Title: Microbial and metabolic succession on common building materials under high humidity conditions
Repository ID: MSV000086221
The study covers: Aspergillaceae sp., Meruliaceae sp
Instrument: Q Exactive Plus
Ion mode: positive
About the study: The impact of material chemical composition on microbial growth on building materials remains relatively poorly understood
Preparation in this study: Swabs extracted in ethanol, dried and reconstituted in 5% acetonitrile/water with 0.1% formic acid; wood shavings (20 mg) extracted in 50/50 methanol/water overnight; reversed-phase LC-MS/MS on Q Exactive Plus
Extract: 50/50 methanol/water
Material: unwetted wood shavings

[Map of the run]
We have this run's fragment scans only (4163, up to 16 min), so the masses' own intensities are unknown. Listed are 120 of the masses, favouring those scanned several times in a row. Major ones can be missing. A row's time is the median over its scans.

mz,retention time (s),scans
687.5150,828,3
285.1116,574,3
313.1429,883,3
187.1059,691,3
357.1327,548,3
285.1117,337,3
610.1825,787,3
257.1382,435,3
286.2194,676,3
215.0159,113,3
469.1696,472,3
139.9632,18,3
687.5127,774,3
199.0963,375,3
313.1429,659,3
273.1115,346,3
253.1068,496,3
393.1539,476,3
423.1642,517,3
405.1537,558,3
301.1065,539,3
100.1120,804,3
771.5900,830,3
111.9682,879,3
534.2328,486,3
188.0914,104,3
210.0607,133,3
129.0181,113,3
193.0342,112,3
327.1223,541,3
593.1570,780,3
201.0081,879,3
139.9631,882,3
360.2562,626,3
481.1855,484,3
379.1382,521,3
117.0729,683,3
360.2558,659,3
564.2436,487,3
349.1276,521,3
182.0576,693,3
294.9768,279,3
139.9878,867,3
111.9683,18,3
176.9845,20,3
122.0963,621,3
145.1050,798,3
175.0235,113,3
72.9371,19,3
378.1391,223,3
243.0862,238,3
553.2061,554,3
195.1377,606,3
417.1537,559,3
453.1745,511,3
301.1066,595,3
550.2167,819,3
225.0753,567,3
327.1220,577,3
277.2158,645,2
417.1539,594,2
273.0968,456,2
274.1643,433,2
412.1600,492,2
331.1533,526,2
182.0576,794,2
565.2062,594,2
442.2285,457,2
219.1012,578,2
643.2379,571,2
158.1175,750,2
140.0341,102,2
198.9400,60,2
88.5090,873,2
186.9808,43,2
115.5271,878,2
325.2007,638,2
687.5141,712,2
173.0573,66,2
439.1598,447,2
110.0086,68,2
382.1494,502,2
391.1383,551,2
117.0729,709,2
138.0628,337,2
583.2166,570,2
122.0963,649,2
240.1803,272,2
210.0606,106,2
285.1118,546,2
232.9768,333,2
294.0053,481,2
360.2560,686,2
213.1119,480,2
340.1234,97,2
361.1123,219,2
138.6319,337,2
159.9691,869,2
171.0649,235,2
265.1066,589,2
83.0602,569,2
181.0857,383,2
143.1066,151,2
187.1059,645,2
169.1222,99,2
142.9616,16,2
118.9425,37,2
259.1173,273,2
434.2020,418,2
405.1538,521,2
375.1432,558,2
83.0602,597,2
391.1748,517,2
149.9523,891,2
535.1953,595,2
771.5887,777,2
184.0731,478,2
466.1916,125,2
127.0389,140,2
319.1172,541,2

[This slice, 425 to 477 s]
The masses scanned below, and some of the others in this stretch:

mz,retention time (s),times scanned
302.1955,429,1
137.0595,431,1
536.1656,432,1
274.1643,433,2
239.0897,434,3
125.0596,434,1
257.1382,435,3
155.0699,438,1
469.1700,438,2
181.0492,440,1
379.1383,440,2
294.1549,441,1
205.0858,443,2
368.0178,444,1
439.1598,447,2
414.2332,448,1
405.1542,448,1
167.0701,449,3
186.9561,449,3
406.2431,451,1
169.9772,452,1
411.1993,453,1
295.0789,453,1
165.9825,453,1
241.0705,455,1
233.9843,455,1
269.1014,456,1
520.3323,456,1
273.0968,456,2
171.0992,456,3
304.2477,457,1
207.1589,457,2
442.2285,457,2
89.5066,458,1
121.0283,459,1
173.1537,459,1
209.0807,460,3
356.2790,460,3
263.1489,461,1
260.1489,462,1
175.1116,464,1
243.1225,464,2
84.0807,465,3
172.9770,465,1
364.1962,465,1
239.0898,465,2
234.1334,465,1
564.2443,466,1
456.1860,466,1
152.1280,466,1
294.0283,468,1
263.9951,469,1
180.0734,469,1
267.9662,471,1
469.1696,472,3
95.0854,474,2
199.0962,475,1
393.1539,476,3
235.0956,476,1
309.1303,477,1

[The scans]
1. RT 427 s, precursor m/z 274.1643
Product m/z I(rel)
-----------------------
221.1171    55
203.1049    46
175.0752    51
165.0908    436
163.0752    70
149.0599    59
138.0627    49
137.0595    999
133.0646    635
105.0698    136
Ion C13H24NO5+, likely [M+NH4]+ of C13H20O5; structure open.
Peak assignments: m/z 105.0698 C8H9+ | m/z 133.0646 C9H9O+ | m/z 137.0595 C8H9O2+ | m/z 149.0599 C9H9O2+ | m/z 163.0752 C10H11O2+ | m/z 165.0908 C10H13O2+ | m/z 175.0752 C11H11O2+ | m/z 221.1171 C13H17O3+ (loss of 2 H2O + NH3)
Chance of each structure for C13H20O5 [M+NH4]+: 2-[4-(3-Hydroxypropyl)-2-methoxyphenoxy]-1,3-propanediol, COc1cc(CCCO)ccc1OC(CO)CO 0.34 | not listed 0.66

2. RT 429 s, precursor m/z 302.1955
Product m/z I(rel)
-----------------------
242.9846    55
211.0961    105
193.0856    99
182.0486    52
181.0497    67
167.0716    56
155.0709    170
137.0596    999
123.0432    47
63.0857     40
Tentative composition C15H28NO5+.
Peak assignments: m/z 123.0432 C7H7O2+ | m/z 137.0596 C8H9O2+ | m/z 155.0709 C8H11O3+

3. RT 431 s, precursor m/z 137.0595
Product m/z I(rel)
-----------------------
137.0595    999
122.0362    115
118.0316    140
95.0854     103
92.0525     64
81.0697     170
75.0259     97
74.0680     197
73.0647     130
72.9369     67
Ion formula C8H9O2+; adduct and structure open. May be an in-source fragment.

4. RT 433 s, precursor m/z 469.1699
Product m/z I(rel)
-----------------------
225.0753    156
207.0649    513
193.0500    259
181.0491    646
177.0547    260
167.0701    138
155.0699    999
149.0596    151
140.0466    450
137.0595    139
Ion C22H29O11+, likely [M+H]+ of C22H28O11; structure open.
Peak assignments: m/z 137.0595 C8H9O2+ | m/z 140.0466 C7H8O3+• | m/z 149.0596 C9H9O2+ | m/z 155.0699 C8H11O3+ | m/z 167.0701 C9H11O3+ | m/z 177.0547 C10H9O3+ | m/z 181.0491 C9H9O4+ | m/z 193.0500 C10H9O4+ | m/z 207.0649 C11H11O4+ | m/z 225.0753 C11H13O5+

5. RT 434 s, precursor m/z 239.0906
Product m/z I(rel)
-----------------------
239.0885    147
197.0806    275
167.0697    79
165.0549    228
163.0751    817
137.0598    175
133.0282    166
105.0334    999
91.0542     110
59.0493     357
Tentative composition C12H15O5+. This ion alone may not settle the call.
Peak assignments: m/z 59.0493 C3H7O+ | m/z 91.0542 C7H7+ | m/z 105.0334 C7H5O+ | m/z 133.0282 C8H5O2+ | m/z 137.0598 C8H9O2+ | m/z 163.0751 C10H11O2+ (loss of C2H4O3) | m/z 165.0549 C9H9O3+ (loss of C3H6O2) | m/z 167.0697 C9H11O3+ (loss of C3H4O2) | m/z 197.0806 C10H13O4+ (loss of C2H2O) | m/z 239.0885 C12H15O5+ precursor

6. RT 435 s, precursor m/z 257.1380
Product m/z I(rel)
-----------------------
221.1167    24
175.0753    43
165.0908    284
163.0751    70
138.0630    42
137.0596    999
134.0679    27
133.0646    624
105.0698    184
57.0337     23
Elutes with scan 1, and together they fit one molecule, C13H20O5, as [M+NH4]+ there and [M+H]+ here. Tentatively 2-[4-(3-Hydroxypropyl)-2-methoxyphenoxy]-1,3-propanediol, COc1cc(CCCO)ccc1OC(CO)CO (C13H20O5, [M+H]+).
Peak assignments: m/z 105.0698 C8H9+ | m/z 133.0646 C9H9O+ | m/z 137.0596 C8H9O2+ | m/z 163.0751 C10H11O2+ | m/z 165.0908 C10H13O2+ (loss of C3H8O3) | m/z 175.0753 C11H11O2+
Chance of each structure for C13H20O5 [M+H]+: 2-[4-(3-Hydroxypropyl)-2-methoxyphenoxy]-1,3-propanediol, COc1cc(CCCO)ccc1OC(CO)CO 0.65 | not listed 0.35

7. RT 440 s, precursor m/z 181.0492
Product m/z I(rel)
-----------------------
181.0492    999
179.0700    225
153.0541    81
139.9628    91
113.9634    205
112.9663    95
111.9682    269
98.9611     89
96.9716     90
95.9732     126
Ion formula C9H9O4+; adduct and structure open. This scan alone may not settle the call.

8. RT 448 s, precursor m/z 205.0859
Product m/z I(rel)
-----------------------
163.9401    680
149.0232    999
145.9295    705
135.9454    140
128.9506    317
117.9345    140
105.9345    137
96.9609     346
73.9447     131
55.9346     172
[M+H-H2O]+ of C12H14O4; a weak lead is Monobutyl phthalate, CCCCOC(=O)c1ccccc1C(=O)O or something close to it. Some main peaks are unassigned, so the spectrum may be mixed.

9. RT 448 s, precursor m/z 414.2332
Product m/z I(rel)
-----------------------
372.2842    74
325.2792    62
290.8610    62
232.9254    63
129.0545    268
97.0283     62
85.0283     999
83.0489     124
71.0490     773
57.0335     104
Ion C17H36NO10+, likely [M+NH4]+ of C17H32O10; structure open.
Peak assignments: m/z 57.0335 C3H5O+ | m/z 71.0490 C4H7O+ | m/z 83.0489 C5H7O+ | m/z 85.0283 C4H5O2+ | m/z 97.0283 C5H5O2+ | m/z 129.0545 C6H9O3+

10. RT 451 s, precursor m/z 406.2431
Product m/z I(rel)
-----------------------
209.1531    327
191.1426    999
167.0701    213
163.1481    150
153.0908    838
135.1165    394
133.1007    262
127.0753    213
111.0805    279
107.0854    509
Ion C19H36NO8+, likely [M+NH4]+ of C19H32O8; structure open.
Peak assignments: m/z 107.0854 C8H11+ | m/z 111.0805 C7H11O+ | m/z 127.0753 C7H11O2+ | m/z 133.1007 C10H13+ | m/z 135.1165 C10H15+ | m/z 153.0908 C9H13O2+ | m/z 163.1481 C12H19+ | m/z 167.0701 C9H11O3+ | m/z 191.1426 C13H19O+ | m/z 209.1531 C13H21O2+

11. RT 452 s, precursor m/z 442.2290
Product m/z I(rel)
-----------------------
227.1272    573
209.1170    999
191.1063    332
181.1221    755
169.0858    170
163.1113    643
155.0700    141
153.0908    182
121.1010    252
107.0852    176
Ion C18H36NO11+, likely [M+NH4]+ of C18H32O11; structure open.
Peak assignments: m/z 107.0852 C8H11+ | m/z 121.1010 C9H13+ | m/z 153.0908 C9H13O2+ | m/z 155.0700 C8H11O3+ | m/z 163.1113 C11H15O+ | m/z 169.0858 C9H13O3+ | m/z 181.1221 C11H17O2+ | m/z 191.1063 C12H15O2+ | m/z 209.1170 C12H17O3+ | m/z 227.1272 C12H19O4+

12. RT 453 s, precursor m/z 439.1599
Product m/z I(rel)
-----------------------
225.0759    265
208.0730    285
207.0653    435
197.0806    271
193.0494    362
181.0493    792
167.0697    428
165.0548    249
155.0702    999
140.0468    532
Ion C21H27O10+, likely [M+H]+ of C21H26O10; structure open.
Peak assignments: m/z 140.0468 C7H8O3+• | m/z 155.0702 C8H11O3+ | m/z 165.0548 C9H9O3+ | m/z 167.0697 C9H11O3+ | m/z 181.0493 C9H9O4+ | m/z 193.0494 C10H9O4+ | m/z 197.0806 C10H13O4+ | m/z 207.0653 C11H11O4+ | m/z 208.0730 C11H12O4+• | m/z 225.0759 C11H13O5+

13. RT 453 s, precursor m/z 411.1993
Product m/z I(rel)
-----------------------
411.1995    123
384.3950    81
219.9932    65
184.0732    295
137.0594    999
Elutes with scan 10, and the two masses fit one molecule, C19H32O8, as [M+NH4]+ there and [M+Na]+ here. The ion is then C19H32NaO8+.
Peak assignments: m/z 137.0594 C8H9O2+ | m/z 411.1995 C19H32NaO8+ precursor

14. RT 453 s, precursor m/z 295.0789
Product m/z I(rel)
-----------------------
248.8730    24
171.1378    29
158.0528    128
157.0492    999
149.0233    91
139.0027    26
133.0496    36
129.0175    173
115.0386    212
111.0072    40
Ion C12H16NaO7+, likely [M+Na]+ of C12H16O7; structure open. Class: Benzene and substituted derivatives. This ion alone may not settle the call.
Peak assignments: m/z 111.0072 C5H3O3+ | m/z 115.0386 C5H7O3+ | m/z 129.0175 C5H5O4+ | m/z 149.0233 C8H5O3+ | m/z 157.0492 C7H9O4+

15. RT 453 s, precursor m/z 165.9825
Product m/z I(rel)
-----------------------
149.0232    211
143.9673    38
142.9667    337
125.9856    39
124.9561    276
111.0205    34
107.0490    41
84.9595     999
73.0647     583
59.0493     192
Likely inorganic or metal-containing ion.

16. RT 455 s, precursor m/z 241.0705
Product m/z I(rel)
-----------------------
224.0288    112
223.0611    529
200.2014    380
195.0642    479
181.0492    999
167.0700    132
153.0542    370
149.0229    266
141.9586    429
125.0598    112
Ion C11H13O6+, likely [M+H]+ of C11H12O6; structure open.
Peak assignments: m/z 125.0598 C7H9O2+ | m/z 149.0229 C8H5O3+ (loss of C3H8O3) | m/z 153.0542 C8H9O3+ (loss of C3H4O3) | m/z 167.0700 C9H11O3+ (loss of C2H2O3) | m/z 181.0492 C9H9O4+ (loss of C2H4O2) | m/z 195.0642 C10H11O4+ (loss of CH2O2)
Chance of each structure for C11H12O6 [M+H]+: 2-(4-hydroxy-3-methoxyphenyl)butanedioic acid, COc1cc(C(CC(=O)O)C(=O)O)ccc1O 0.10 | not listed 0.90

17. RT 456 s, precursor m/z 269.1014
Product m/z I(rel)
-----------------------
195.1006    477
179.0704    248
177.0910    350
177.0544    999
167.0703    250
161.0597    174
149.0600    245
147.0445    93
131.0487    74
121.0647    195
Ion C13H17O6+, likely [M+H]+ of C13H16O6; structure open.
Peak assignments: m/z 121.0647 C8H9O+ | m/z 131.0487 C9H7O+ | m/z 147.0445 C9H7O2+ | m/z 149.0600 C9H9O2+ | m/z 161.0597 C10H9O2+ | m/z 167.0703 C9H11O3+ | m/z 177.0544 C10H9O3+ (loss of C3H8O3) | m/z 177.0910 C11H13O2+ (loss of C2H4O4) | m/z 179.0704 C10H11O3+ (loss of C3H6O3) | m/z 195.1006 C11H15O3+ (loss of C2H2O3)
Chance of each structure for C13H16O6 [M+H]+: genipin 10-acetate, COC(=O)C1=COC(O)C2C(COC(C)=O)=CCC12 0.07 | COC(=O)C1=COC(OC(C)=O)C2C(C=O)CCC12 0.07 | not listed 0.86

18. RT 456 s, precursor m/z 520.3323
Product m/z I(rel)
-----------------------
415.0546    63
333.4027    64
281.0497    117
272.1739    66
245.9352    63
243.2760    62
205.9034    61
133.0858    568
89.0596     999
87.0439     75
Tentatively undecaethylene glycol, OCCOCCOCCOCCOCCOCCOCCOCCOCCOCCOCCO (C22H46O12, [M+NH4]+). Class: Organooxygen compounds.
Peak assignments: m/z 87.0439 C4H7O2+ | m/z 89.0596 C4H9O2+ | m/z 133.0858 C6H13O3+
Chance of each structure for C22H46O12 [M+NH4]+: undecaethylene glycol, OCCOCCOCCOCCOCCOCCOCCOCCOCCOCCOCCO 0.55 | not listed 0.45

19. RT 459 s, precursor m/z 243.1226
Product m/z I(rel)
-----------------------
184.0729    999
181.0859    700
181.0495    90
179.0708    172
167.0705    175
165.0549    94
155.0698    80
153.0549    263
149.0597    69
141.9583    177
Tentative formulas, best first: C12H19O5+ 0.79. The first would be C12H18O5 as [M+H]+. If C12H19O5+: peaks explained: 181.0859 C10H13O3+, 181.0495 C9H9O4+, 179.0708 C10H11O3+, 167.0705 C9H11O3+, 165.0549 C9H9O3+, 155.0698 C8H11O3+, 153.0549 C8H9O3+, 149.0597 C9H9O2+. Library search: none.

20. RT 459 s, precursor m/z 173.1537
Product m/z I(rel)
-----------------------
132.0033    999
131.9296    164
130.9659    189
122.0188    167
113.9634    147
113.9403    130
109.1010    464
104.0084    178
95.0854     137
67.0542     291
Ion C10H21O2+, likely [M+H]+ of C10H20O2; structure open. Some main peaks are unassigned, so the spectrum may be mixed.

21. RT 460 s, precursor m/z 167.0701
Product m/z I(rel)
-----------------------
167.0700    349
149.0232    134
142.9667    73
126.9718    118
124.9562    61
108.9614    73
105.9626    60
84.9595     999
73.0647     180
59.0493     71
Ion formula C9H11O3+; adduct and structure open. May be an in-source fragment. Some main peaks are unassigned, so the spectrum may be mixed.

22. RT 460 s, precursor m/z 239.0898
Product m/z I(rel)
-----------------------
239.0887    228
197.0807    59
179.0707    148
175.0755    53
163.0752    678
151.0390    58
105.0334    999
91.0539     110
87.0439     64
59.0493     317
Tentative composition C10H16NaO5+. This ion alone may not settle the call.
Peak assignments: m/z 59.0493 C3H7O+ | m/z 87.0439 C4H7O2+ | m/z 91.0539 C7H7+ | m/z 105.0334 C7H5O+ | m/z 151.0390 C8H7O3+ | m/z 163.0752 C10H11O2+ | m/z 179.0707 C10H11O3+ | m/z 197.0807 C10H13O4+ | m/z 239.0887 C10H16NaO5+ precursor

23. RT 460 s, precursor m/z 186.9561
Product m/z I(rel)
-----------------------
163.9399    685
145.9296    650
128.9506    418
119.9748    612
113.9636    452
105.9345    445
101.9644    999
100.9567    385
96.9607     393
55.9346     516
Likely inorganic or metal-containing ion.

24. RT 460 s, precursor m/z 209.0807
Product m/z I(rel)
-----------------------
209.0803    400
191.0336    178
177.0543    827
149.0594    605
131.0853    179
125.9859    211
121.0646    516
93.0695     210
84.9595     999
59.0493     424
Ion formula C11H13O4+; adduct and structure open.
Peak assignments: m/z 59.0493 C3H7O+ | m/z 93.0695 C7H9+ | m/z 121.0646 C8H9O+ (loss of C3H4O3) | m/z 131.0853 C10H11+ (loss of CH2O4) | m/z 149.0594 C9H9O2+ (loss of C2H4O2) | m/z 177.0543 C10H9O3+ (loss of CH4O) | m/z 209.0803 C11H13O4+ precursor
Chance of each structure for C11H12O4 [M+H]+: Sinapaldehyde, COc1cc(C=CC=O)cc(OC)c1O 0.19 | Methyl ferulate, COC(=O)C=Cc1ccc(O)c(OC)c1 0.06 | not listed 0.75

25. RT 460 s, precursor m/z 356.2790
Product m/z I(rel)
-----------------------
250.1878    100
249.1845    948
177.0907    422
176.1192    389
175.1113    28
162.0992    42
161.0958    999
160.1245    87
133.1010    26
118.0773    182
Tentatively 1,4-bis(2-tert-butylperoxypropan-2-yl)benzene, CC(C)(C)OOC(C)(C)c1ccc(C(C)(C)OOC(C)(C)C)cc1 (C20H34O4, [M+NH4]+).
Peak assignments: m/z 118.0773 C9H10+• | m/z 161.0958 C11H13O+ | m/z 176.1192 C12H16O+• | m/z 177.0907 C11H13O2+
Chance of each structure for C20H34O4 [M+NH4]+: 1,4-bis(2-tert-butylperoxypropan-2-yl)benzene, CC(C)(C)OOC(C)(C)c1ccc(C(C)(C)OOC(C)(C)C)cc1 0.57 | not listed 0.43

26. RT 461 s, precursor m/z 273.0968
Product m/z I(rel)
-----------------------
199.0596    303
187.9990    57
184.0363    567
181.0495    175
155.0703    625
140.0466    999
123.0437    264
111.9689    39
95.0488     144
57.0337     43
Appears at about the same time as scan 14, and together they fit one molecule, C12H16O7, as [M+Na]+ there and [M+H]+ here. That would make the ion C12H17O7+.
Peak assignments: m/z 57.0337 C3H5O+ | m/z 95.0488 C6H7O+ | m/z 123.0437 C7H7O2+ | m/z 140.0466 C7H8O3+• | m/z 155.0703 C8H11O3+ | m/z 181.0495 C9H9O4+ (loss of C3H8O3) | m/z 184.0363 C8H8O5+• | m/z 199.0596 C9H11O5+ (loss of C3H6O2)
Chance of each structure for C12H16O7 [M+H]+: COc1cc(C(=O)O)cc(OC)c1OCC(O)CO (in silico) 0.13 | 2,3-dihydroxypropyl 4-hydroxy-3,5-dimethoxybenzoate, COc1cc(C(=O)OCC(O)CO)cc(OC)c1O 0.10 | COc1cc(C(=O)OC(CO)CO)cc(OC)c1O 0.10 | COc1cc(C(=O)O)cc(OC)c1OC(CO)CO (in silico) 0.03 | not listed 0.64

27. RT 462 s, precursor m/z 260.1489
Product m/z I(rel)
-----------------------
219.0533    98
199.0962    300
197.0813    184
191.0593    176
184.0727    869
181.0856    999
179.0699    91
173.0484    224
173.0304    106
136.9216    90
No confident formula. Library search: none.

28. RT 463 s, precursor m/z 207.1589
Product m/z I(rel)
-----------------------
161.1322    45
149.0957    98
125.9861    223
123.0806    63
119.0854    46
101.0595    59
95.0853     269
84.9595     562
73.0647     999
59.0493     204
Ion C10H23O4+, likely [M+H]+ of C10H22O4; structure open.
Peak assignments: m/z 59.0493 C3H7O+ | m/z 73.0647 C4H9O+ | m/z 95.0853 C7H11+ | m/z 101.0595 C5H9O2+ | m/z 119.0854 C9H11+ | m/z 123.0806 C8H11O+
Chance of each structure for C10H22O4 [M+H]+: COCC(C)OCC(C)OCC(C)O 0.23 | 2-[2-(2-methoxypropoxy)propoxy]propan-1-ol, COC(C)COC(C)COC(C)CO 0.04 | 1-[2-(2-methoxypropoxy)propoxy]propan-2-ol, COC(C)COC(C)COCC(C)O 0.03 | not listed 0.70

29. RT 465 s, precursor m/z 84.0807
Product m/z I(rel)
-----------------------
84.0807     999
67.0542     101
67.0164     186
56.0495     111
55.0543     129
Ion formula C5H10N+; adduct and structure open.
Peak assignments: m/z 55.0543 C4H7+ (loss of CH3N) | m/z 56.0495 C3H6N+ (loss of C2H4) | m/z 67.0542 C5H7+ (loss of NH3) | m/z 84.0807 C5H10N+ precursor

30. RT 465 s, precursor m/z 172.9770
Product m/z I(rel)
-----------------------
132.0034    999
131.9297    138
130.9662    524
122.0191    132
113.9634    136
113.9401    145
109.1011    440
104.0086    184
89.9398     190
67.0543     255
Reads as iron adduct ion (FeC4H7NO3+).

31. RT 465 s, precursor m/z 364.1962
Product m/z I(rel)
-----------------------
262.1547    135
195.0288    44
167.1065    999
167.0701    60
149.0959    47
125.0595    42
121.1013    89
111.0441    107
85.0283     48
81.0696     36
Ion C16H30NO8+, likely [M+NH4]+ of C16H26O8; structure open.
Peak assignments: m/z 85.0283 C4H5O2+ | m/z 111.0441 C6H7O2+ | m/z 121.1013 C9H13+ | m/z 125.0595 C7H9O2+ | m/z 149.0959 C10H13O+ | m/z 167.0701 C9H11O3+ | m/z 167.1065 C10H15O2+ | m/z 195.0288 C9H7O5+

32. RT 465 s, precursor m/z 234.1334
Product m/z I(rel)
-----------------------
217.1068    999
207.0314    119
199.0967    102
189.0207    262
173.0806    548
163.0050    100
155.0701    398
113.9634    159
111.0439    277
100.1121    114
Tentatively Lactone G (AA-DEG), O=C1CCCCC(=O)OCCOCCO1 (C10H16O5, [M+NH4]+).
Peak assignments: m/z 111.0439 C6H7O2+ | m/z 155.0701 C8H11O3+ | m/z 173.0806 C8H13O4+ (loss of C2H7NO) | m/z 199.0967 C10H15O4+ (loss of H2O + NH3) | m/z 217.1068 C10H17O5+ (loss of NH3)
Chance of each structure for C10H16O5 [M+NH4]+: Lactone G (AA-DEG), O=C1CCCCC(=O)OCCOCCO1 0.53 | not listed 0.47

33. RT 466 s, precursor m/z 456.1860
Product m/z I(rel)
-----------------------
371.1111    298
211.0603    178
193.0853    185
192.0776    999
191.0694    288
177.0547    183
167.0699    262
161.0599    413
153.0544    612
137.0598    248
Ion C21H30NO10+, likely [M+NH4]+ of C21H26O10; structure open.
Peak assignments: m/z 137.0598 C8H9O2+ | m/z 153.0544 C8H9O3+ | m/z 161.0599 C10H9O2+ | m/z 167.0699 C9H11O3+ | m/z 177.0547 C10H9O3+ | m/z 191.0694 C11H11O3+ | m/z 192.0776 C11H12O3+• | m/z 193.0853 C11H13O3+ | m/z 211.0603 C10H11O5+ | m/z 371.1111 C20H19O7+

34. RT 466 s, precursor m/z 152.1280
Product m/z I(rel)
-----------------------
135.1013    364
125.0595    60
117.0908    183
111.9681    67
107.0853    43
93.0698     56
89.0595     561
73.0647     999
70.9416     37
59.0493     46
Tentatively 2-(2-Ethoxyethoxy)ethanol, CCOCCOCCO (C6H14O3, [M+NH4]+).
Peak assignments: m/z 59.0493 C3H7O+ | m/z 73.0647 C4H9O+ | m/z 89.0595 C4H9O2+ | m/z 117.0908 C6H13O2+ (loss of H2O + NH3) | m/z 135.1013 C6H15O3+ (loss of NH3)
Chance of each structure for C6H14O3 [M+NH4]+: 2-(2-Ethoxyethoxy)ethanol, CCOCCOCCO 0.54 | not listed 0.46

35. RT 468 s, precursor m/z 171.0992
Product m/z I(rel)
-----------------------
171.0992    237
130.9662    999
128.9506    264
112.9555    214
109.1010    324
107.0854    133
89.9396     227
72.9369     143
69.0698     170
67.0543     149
Ion formula C7H16NaO3+; adduct and structure open. This ion alone may not settle the call. Some main peaks are unassigned, so the spectrum may be mixed.

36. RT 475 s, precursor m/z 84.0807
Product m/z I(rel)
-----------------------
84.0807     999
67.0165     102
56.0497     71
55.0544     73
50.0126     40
Ion C5H10N+, likely [M+H]+ of C5H9N; structure open.
Peak assignments: m/z 55.0544 C4H7+ (loss of CH3N) | m/z 56.0497 C3H6N+ (loss of C2H4) | m/z 84.0807 C5H10N+ precursor
Chance of each structure for C5H9N [M+H]+: 2-methyl-1-azabicyclo[1.1.1]pentane, CC1C2CN1C2 0.21 | 1,2,3,6-Tetrahydropyridine, C1=CCNCC1 0.10 | 1-Piperideine, C1=NCCCC1 0.07 | not listed 0.62

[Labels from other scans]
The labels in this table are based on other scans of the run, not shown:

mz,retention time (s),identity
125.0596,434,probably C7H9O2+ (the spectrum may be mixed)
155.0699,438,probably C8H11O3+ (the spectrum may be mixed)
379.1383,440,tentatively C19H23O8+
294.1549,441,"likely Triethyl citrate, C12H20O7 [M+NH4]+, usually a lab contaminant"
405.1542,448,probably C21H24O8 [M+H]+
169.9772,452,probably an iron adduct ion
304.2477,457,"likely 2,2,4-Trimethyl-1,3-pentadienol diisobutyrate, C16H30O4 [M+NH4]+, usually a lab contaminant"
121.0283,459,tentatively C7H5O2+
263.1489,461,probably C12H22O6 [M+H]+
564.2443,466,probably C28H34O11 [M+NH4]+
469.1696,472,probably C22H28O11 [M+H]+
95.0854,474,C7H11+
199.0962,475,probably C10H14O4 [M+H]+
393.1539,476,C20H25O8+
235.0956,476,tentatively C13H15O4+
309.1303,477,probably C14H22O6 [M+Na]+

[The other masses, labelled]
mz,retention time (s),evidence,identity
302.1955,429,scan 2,tentatively C15H28NO5+
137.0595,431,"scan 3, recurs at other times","probably C8H9O2+ (perhaps background, or a peak's tail)"
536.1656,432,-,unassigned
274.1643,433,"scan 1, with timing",probably [M+NH4]+ of the molecule that gives 257.1382 (C13H20O5)
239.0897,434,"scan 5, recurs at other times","tentatively C12H15O5+ (perhaps background, or a peak's tail)"
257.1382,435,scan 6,"tentatively 2-[4-(3-Hydroxypropyl)-2-methoxyphenoxy]-1,3-propanediol, C13H20O5 [M+H]+"
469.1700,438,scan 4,probably C22H28O11 [M+H]+
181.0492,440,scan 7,probably C9H9O4+
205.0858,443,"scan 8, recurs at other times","tentatively Monobutyl phthalate or an isomer, C12H14O4 [M+H-H2O]+ (the spectrum may be mixed), usually a lab contaminant (perhaps background, or a peak's tail)"
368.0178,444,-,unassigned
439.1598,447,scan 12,probably C21H26O10 [M+H]+
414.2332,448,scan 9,probably C17H32O10 [M+NH4]+
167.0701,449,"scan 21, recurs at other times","probably C9H11O3+ (the spectrum may be mixed) (perhaps background, or a peak's tail)"
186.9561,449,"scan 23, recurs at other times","probably an inorganic or metal-containing ion (perhaps background, or a peak's tail)"
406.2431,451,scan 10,probably C19H32O8 [M+NH4]+
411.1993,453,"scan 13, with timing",probably [M+Na]+ of the molecule that gives 406.2431 (C19H32O8)
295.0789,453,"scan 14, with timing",probably [M+Na]+ of the molecule that gives 273.0968 (C12H16O7)
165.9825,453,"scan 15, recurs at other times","probably an inorganic or metal-containing ion (perhaps background, or a peak's tail)"
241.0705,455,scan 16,probably C11H12O6 [M+H]+
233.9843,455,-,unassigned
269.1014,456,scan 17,probably C13H16O6 [M+H]+
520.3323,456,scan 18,"tentatively undecaethylene glycol, C22H46O12 [M+NH4]+, usually a lab contaminant"
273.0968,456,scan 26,probably C12H16O7 [M+H]+
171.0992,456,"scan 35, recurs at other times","probably C7H16NaO3+ (the spectrum may be mixed) (perhaps background, or a peak's tail)"
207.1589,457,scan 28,probably C10H22O4 [M+H]+
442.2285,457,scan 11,probably C18H32O11 [M+NH4]+
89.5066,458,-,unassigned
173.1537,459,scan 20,probably C10H20O2 [M+H]+ (the spectrum may be mixed)
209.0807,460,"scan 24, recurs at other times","C11H13O4+ (perhaps background, or a peak's tail)"
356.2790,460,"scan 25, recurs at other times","tentatively 1,4-bis(2-tert-butylperoxypropan-2-yl)benzene, C20H34O4 [M+NH4]+, usually a lab contaminant (perhaps background, or a peak's tail)"
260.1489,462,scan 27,unassigned
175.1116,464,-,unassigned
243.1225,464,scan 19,unassigned
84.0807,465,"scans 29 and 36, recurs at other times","probably C5H9N [M+H]+ (perhaps background, or a peak's tail)"
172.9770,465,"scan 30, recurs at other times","probably an iron adduct ion (perhaps background, or a peak's tail)"
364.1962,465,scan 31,probably C16H26O8 [M+NH4]+
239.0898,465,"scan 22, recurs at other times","tentatively C10H16NaO5+ (perhaps background, or a peak's tail)"
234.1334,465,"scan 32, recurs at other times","tentatively Lactone G (AA-DEG), C10H16O5 [M+NH4]+, usually a lab contaminant (perhaps background, or a peak's tail)"
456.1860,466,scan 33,probably C21H26O10 [M+NH4]+
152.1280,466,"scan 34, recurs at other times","tentatively 2-(2-Ethoxyethoxy)ethanol, C6H14O3 [M+NH4]+, usually a lab contaminant (perhaps background, or a peak's tail)"
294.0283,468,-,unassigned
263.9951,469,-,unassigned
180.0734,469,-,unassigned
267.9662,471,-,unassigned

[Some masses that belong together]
- At 435 s, 2 masses probably come from one molecule, tentatively 2-[4-(3-Hydroxypropyl)-2-methoxyphenoxy]-1,3-propanediol (C13H20O5): 257.1382 [M+H]+ and 274.1643 [M+NH4]+.
- At 451 s, 2 masses probably come from one molecule, C19H32O8: 406.2431 [M+NH4]+ and 411.1993 [M+Na]+.
- At 456 s, 2 masses probably come from one molecule, C12H16O7: 273.0968 [M+H]+ and 295.0789 [M+Na]+.